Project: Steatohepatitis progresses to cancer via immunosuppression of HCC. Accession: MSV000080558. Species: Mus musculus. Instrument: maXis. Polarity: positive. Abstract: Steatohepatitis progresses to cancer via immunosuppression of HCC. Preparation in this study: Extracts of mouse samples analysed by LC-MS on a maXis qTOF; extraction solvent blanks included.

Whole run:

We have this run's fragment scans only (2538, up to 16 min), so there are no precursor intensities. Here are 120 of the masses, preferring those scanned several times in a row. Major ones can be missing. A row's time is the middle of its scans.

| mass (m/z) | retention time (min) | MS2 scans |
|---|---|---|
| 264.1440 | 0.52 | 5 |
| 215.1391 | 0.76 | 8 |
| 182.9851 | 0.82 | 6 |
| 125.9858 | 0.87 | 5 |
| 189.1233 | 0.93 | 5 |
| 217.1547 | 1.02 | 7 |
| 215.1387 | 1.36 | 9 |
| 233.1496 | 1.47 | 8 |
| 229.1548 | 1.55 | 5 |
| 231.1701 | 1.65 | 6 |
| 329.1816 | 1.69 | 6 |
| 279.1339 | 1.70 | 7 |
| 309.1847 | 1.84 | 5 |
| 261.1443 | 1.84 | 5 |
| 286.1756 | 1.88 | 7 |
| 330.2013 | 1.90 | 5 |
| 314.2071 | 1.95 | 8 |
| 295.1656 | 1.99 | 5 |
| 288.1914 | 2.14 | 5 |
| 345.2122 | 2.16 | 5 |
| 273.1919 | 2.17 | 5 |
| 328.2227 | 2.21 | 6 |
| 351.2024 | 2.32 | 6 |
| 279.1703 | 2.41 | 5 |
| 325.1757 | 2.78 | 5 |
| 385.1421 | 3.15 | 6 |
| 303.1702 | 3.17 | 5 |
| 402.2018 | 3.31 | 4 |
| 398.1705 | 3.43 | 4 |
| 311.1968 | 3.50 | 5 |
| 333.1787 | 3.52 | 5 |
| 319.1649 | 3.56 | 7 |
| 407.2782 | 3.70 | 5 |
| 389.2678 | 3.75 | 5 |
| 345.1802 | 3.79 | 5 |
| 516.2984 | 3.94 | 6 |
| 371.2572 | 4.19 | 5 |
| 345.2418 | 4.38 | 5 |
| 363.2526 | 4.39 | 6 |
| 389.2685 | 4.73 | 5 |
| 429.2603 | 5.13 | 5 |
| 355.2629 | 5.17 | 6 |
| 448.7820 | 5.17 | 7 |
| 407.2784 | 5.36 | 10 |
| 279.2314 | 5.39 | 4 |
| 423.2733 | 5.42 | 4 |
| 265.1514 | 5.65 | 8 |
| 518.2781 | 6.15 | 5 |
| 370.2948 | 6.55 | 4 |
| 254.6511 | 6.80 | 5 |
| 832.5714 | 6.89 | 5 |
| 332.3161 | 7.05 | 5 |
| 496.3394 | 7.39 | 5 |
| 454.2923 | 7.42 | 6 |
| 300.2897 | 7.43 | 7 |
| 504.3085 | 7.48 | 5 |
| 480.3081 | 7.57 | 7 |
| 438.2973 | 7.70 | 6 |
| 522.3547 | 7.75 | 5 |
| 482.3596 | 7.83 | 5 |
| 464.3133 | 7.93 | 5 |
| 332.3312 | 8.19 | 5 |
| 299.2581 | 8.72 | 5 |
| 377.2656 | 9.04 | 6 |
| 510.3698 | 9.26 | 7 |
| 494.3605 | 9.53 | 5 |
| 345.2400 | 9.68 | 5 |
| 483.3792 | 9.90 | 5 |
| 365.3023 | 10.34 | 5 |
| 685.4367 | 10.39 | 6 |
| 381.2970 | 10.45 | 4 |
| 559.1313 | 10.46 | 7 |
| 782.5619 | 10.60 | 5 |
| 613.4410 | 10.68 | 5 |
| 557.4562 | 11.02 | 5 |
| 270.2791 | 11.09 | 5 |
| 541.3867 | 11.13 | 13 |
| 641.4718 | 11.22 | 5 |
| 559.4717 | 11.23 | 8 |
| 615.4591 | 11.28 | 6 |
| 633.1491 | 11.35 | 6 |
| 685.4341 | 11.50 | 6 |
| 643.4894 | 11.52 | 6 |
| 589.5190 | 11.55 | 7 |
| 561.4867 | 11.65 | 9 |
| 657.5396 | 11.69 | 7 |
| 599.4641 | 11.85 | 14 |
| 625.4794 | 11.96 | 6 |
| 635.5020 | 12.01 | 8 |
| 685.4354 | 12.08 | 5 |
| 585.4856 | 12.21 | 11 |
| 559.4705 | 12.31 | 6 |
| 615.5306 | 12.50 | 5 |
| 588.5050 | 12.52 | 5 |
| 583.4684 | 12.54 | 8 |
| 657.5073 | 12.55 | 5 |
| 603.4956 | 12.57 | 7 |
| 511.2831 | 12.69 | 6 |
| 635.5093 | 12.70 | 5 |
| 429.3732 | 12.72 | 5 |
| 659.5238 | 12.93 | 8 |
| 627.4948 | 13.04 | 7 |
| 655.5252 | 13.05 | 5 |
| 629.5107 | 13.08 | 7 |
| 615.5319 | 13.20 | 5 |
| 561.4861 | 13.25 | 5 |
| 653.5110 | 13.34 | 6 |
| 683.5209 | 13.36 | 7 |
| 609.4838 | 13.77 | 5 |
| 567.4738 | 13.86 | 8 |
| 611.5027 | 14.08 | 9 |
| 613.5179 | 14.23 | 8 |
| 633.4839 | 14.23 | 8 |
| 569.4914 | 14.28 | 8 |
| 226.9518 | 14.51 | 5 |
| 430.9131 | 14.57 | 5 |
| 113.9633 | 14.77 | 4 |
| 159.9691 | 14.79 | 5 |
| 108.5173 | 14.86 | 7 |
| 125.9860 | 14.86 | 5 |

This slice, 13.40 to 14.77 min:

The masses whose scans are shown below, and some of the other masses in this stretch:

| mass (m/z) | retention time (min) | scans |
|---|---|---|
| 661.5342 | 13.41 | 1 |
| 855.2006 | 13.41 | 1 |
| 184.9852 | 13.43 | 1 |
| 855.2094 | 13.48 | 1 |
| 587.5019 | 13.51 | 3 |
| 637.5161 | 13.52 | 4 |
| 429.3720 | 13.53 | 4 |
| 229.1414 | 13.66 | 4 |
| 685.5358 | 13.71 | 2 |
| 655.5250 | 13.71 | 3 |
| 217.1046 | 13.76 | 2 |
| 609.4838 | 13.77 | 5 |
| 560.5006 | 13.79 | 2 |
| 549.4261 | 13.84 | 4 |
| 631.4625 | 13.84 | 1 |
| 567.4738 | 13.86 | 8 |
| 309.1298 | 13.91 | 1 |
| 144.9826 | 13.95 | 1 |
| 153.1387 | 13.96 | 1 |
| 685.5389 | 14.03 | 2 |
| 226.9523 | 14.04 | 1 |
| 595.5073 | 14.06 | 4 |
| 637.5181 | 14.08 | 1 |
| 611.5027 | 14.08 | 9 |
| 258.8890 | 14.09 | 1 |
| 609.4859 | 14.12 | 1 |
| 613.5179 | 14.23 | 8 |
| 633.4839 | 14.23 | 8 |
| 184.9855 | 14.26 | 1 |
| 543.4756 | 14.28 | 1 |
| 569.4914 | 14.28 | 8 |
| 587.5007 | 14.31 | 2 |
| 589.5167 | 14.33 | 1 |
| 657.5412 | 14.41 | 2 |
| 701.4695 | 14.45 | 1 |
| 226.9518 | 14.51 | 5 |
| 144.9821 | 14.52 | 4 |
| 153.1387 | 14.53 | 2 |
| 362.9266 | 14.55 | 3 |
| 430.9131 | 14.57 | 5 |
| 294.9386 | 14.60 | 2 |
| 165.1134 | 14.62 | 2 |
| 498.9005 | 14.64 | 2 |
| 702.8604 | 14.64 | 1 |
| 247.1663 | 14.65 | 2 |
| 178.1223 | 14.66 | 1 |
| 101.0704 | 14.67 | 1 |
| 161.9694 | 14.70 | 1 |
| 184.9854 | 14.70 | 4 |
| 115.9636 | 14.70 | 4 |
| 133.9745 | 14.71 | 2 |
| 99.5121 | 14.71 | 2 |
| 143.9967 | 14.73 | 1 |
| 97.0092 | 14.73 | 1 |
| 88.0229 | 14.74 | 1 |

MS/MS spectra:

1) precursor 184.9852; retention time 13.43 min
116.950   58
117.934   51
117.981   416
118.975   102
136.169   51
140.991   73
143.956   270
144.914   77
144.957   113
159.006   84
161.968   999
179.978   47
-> Reads as inorganic or metal-containing ion.

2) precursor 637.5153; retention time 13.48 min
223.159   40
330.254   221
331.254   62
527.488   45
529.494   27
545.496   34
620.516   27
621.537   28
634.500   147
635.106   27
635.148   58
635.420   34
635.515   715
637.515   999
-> Best ion formula, uncertain: C40H70NaO4+. Another ion of the same compound would help confirm this.

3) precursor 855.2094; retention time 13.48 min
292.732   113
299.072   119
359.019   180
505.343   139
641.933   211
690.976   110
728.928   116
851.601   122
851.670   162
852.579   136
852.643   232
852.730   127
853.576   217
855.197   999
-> Best ion formula, uncertain: C42H40NaO18+. Much of the strong signal is not assigned to this ion.

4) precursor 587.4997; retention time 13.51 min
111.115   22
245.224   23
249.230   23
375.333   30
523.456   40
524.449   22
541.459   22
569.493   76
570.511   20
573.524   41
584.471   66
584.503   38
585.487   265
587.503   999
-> Best ion formula, uncertain: C36H68NaO4+. Another ion of the same compound would help confirm this.

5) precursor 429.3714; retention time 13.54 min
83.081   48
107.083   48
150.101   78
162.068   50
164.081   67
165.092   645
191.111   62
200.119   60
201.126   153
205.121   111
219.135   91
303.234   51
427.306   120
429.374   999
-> Best ion formula, uncertain: C29H49O2+.

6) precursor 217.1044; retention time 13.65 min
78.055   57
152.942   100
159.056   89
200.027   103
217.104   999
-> Reads as inorganic or metal-containing ion. A better scan would help confirm this.

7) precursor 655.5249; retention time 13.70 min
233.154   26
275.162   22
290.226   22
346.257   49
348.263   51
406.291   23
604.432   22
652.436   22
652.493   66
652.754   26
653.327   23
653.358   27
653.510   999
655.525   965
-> Reads as inorganic or metal-containing ion. A better scan would help confirm this.

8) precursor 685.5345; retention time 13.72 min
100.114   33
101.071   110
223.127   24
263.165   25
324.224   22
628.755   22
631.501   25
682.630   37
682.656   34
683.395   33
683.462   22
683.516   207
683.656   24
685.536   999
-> Precursor loses 3 H2O to 631.501. Small ions: 101.071 C4H9N2O+.

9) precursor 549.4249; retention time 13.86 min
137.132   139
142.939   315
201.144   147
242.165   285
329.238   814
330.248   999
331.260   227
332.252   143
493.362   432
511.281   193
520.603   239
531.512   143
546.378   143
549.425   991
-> Precursor loses C4H8 to 493.362. Small ions: 137.132 C10H17+.

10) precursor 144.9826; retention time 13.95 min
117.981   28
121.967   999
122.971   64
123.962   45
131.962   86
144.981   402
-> Reads as inorganic or metal-containing ion.

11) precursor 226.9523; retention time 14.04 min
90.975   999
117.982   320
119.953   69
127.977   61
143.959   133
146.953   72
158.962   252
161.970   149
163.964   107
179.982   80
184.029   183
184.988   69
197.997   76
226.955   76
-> Reads as salt cluster ion.

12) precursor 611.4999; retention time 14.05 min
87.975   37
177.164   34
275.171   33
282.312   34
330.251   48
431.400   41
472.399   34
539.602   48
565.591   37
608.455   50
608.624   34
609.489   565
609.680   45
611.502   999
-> Best ion formula, uncertain: C38H68NaO4+. Another ion of the same compound would help confirm this.

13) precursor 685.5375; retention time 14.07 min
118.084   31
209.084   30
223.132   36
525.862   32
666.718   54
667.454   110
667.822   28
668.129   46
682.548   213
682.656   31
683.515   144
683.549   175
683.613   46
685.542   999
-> Reads as inorganic or metal-containing ion.

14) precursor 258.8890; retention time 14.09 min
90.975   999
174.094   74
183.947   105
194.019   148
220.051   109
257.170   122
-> Reads as salt cluster ion (CH5O4Cl2Na3K+). A better scan would help confirm this.

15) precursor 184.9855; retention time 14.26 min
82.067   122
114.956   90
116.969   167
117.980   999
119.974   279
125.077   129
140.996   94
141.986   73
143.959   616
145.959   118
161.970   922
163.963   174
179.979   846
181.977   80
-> Reads as inorganic or metal-containing ion.

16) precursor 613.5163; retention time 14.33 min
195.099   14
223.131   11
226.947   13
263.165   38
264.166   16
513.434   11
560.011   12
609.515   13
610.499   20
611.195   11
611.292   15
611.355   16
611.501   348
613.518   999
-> Best ion formula, uncertain: C40H69O4+. A better scan would help confirm this.

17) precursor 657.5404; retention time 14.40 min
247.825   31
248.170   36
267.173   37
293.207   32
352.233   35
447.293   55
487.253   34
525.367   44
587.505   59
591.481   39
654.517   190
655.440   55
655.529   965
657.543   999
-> Reads as inorganic or metal-containing ion.

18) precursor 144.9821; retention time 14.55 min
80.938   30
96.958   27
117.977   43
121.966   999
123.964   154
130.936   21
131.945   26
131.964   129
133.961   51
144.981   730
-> Reads as inorganic or metal-containing ion.

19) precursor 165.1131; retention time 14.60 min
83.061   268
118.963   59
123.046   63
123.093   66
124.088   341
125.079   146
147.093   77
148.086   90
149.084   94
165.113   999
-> Ion formula C8H13N4+; adduct and structure open. A better scan would help confirm this.

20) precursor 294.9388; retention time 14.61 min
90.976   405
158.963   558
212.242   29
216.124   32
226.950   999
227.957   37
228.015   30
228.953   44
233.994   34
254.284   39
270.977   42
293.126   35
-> Reads as salt cluster ion.

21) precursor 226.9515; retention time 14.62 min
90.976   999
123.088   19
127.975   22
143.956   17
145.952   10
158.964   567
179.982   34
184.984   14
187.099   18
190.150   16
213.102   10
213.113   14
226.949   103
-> Reads as salt cluster ion.

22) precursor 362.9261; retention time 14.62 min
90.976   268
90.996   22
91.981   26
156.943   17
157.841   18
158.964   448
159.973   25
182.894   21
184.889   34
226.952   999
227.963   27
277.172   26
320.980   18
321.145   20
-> Reads as salt cluster ion.

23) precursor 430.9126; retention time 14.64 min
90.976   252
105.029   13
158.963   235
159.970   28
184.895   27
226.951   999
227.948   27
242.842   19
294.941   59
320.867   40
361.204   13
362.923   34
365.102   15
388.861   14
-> Reads as salt cluster ion.

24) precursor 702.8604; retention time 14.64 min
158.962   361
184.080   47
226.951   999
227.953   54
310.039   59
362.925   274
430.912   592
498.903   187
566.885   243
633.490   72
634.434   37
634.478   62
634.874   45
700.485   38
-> Reads as salt cluster ion.

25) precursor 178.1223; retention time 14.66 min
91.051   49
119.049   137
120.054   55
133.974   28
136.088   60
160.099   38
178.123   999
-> Ion formula C11H16NO+; adduct and structure open. A better scan would help confirm this.
Assigned peaks:
  m/z 178.123 C11H16NO+ precursor
  m/z 136.088 C9H12O+•
  m/z 119.049 C8H7O+ loss of C3H9N

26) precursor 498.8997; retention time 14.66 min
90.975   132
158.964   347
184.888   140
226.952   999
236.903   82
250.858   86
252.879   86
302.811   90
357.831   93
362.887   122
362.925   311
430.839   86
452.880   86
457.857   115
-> Reads as salt cluster ion.

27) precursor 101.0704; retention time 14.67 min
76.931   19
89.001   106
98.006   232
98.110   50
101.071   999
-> Best ion formula, uncertain: C4H9N2O+. A better scan would help confirm this.

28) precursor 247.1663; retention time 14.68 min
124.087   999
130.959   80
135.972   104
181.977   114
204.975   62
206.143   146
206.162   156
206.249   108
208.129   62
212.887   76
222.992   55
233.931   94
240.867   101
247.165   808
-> Best ion formula, uncertain: C12H19N6+.
Assigned peaks:
  m/z 247.165 C12H19N6+ precursor
  m/z 124.087 C6H10N3+

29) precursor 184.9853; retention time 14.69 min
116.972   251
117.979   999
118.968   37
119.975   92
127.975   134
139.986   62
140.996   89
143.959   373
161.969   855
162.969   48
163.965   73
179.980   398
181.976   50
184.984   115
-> Reads as inorganic or metal-containing ion.

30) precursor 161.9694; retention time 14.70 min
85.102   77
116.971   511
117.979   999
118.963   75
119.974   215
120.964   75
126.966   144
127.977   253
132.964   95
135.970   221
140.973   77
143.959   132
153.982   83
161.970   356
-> Reads as inorganic or metal-containing ion.

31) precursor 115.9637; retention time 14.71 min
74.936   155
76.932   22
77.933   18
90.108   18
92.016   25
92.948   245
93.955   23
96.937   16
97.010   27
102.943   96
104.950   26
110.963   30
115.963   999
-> Reads as inorganic or metal-containing ion.

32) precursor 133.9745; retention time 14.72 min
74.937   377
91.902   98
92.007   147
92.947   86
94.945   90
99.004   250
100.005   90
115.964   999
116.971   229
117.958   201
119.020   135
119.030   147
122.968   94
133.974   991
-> Reads as inorganic or metal-containing ion.

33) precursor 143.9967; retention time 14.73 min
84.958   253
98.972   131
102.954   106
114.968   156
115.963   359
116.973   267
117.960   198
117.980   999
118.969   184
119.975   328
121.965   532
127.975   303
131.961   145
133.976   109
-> Reads as inorganic or metal-containing ion.

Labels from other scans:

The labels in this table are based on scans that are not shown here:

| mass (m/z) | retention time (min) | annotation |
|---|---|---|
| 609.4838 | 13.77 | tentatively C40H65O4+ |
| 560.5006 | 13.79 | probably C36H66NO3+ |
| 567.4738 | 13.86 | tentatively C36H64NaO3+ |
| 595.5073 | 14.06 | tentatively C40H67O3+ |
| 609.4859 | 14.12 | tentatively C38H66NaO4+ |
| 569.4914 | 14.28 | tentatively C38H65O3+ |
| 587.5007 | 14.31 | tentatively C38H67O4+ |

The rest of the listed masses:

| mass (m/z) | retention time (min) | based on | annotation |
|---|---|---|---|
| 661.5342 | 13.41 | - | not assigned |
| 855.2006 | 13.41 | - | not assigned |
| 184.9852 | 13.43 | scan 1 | probably an inorganic or metal-containing ion |
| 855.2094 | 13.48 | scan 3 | tentatively C42H40NaO18+ (the spectrum may be mixed) |
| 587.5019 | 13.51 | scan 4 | tentatively C36H68NaO4+ |
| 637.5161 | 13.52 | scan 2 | tentatively C40H70NaO4+ |
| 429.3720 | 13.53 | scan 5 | tentatively C29H49O2+ |
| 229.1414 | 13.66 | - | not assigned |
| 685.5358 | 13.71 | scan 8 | not assigned |
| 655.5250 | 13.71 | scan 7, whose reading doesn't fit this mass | not assigned |
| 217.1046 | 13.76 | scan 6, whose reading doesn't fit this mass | not assigned |
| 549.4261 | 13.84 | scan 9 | not assigned |
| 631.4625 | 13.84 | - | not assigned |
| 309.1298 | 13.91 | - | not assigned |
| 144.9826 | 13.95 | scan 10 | probably an inorganic or metal-containing ion |
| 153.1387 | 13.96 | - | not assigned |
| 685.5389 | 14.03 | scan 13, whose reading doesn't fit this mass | not assigned |
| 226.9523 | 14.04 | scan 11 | probably a salt cluster ion |
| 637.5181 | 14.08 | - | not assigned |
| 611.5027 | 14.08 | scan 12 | tentatively C38H68NaO4+ |
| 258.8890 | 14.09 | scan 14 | probably a salt cluster ion |
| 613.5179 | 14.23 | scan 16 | tentatively C40H69O4+ |
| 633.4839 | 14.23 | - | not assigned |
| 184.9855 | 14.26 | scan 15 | probably an inorganic or metal-containing ion |
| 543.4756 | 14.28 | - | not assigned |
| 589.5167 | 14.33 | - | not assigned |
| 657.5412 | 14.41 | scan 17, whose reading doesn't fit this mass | not assigned |
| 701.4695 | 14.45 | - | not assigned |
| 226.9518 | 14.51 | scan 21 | probably a salt cluster ion |
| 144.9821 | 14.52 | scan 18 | probably an inorganic or metal-containing ion |
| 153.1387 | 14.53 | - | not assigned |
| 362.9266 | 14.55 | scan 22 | probably a salt cluster ion |
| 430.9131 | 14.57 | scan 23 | probably a salt cluster ion |
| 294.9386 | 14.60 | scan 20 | probably a salt cluster ion |
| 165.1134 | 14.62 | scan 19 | probably C8H13N4+ |
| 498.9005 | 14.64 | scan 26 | probably a salt cluster ion |
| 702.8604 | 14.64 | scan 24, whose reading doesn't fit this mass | not assigned |
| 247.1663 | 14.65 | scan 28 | tentatively C12H19N6+ |
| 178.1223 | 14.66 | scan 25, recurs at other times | probably C11H16NO+ (perhaps background, or a peak's tail) |
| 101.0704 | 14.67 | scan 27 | tentatively C4H9N2O+ |
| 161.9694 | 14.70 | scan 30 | probably an inorganic or metal-containing ion |
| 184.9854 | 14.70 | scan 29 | probably an inorganic or metal-containing ion |
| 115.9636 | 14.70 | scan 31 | probably an inorganic or metal-containing ion |
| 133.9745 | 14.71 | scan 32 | probably an inorganic or metal-containing ion |
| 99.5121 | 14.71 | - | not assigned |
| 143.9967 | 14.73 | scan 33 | probably an inorganic or metal-containing ion |
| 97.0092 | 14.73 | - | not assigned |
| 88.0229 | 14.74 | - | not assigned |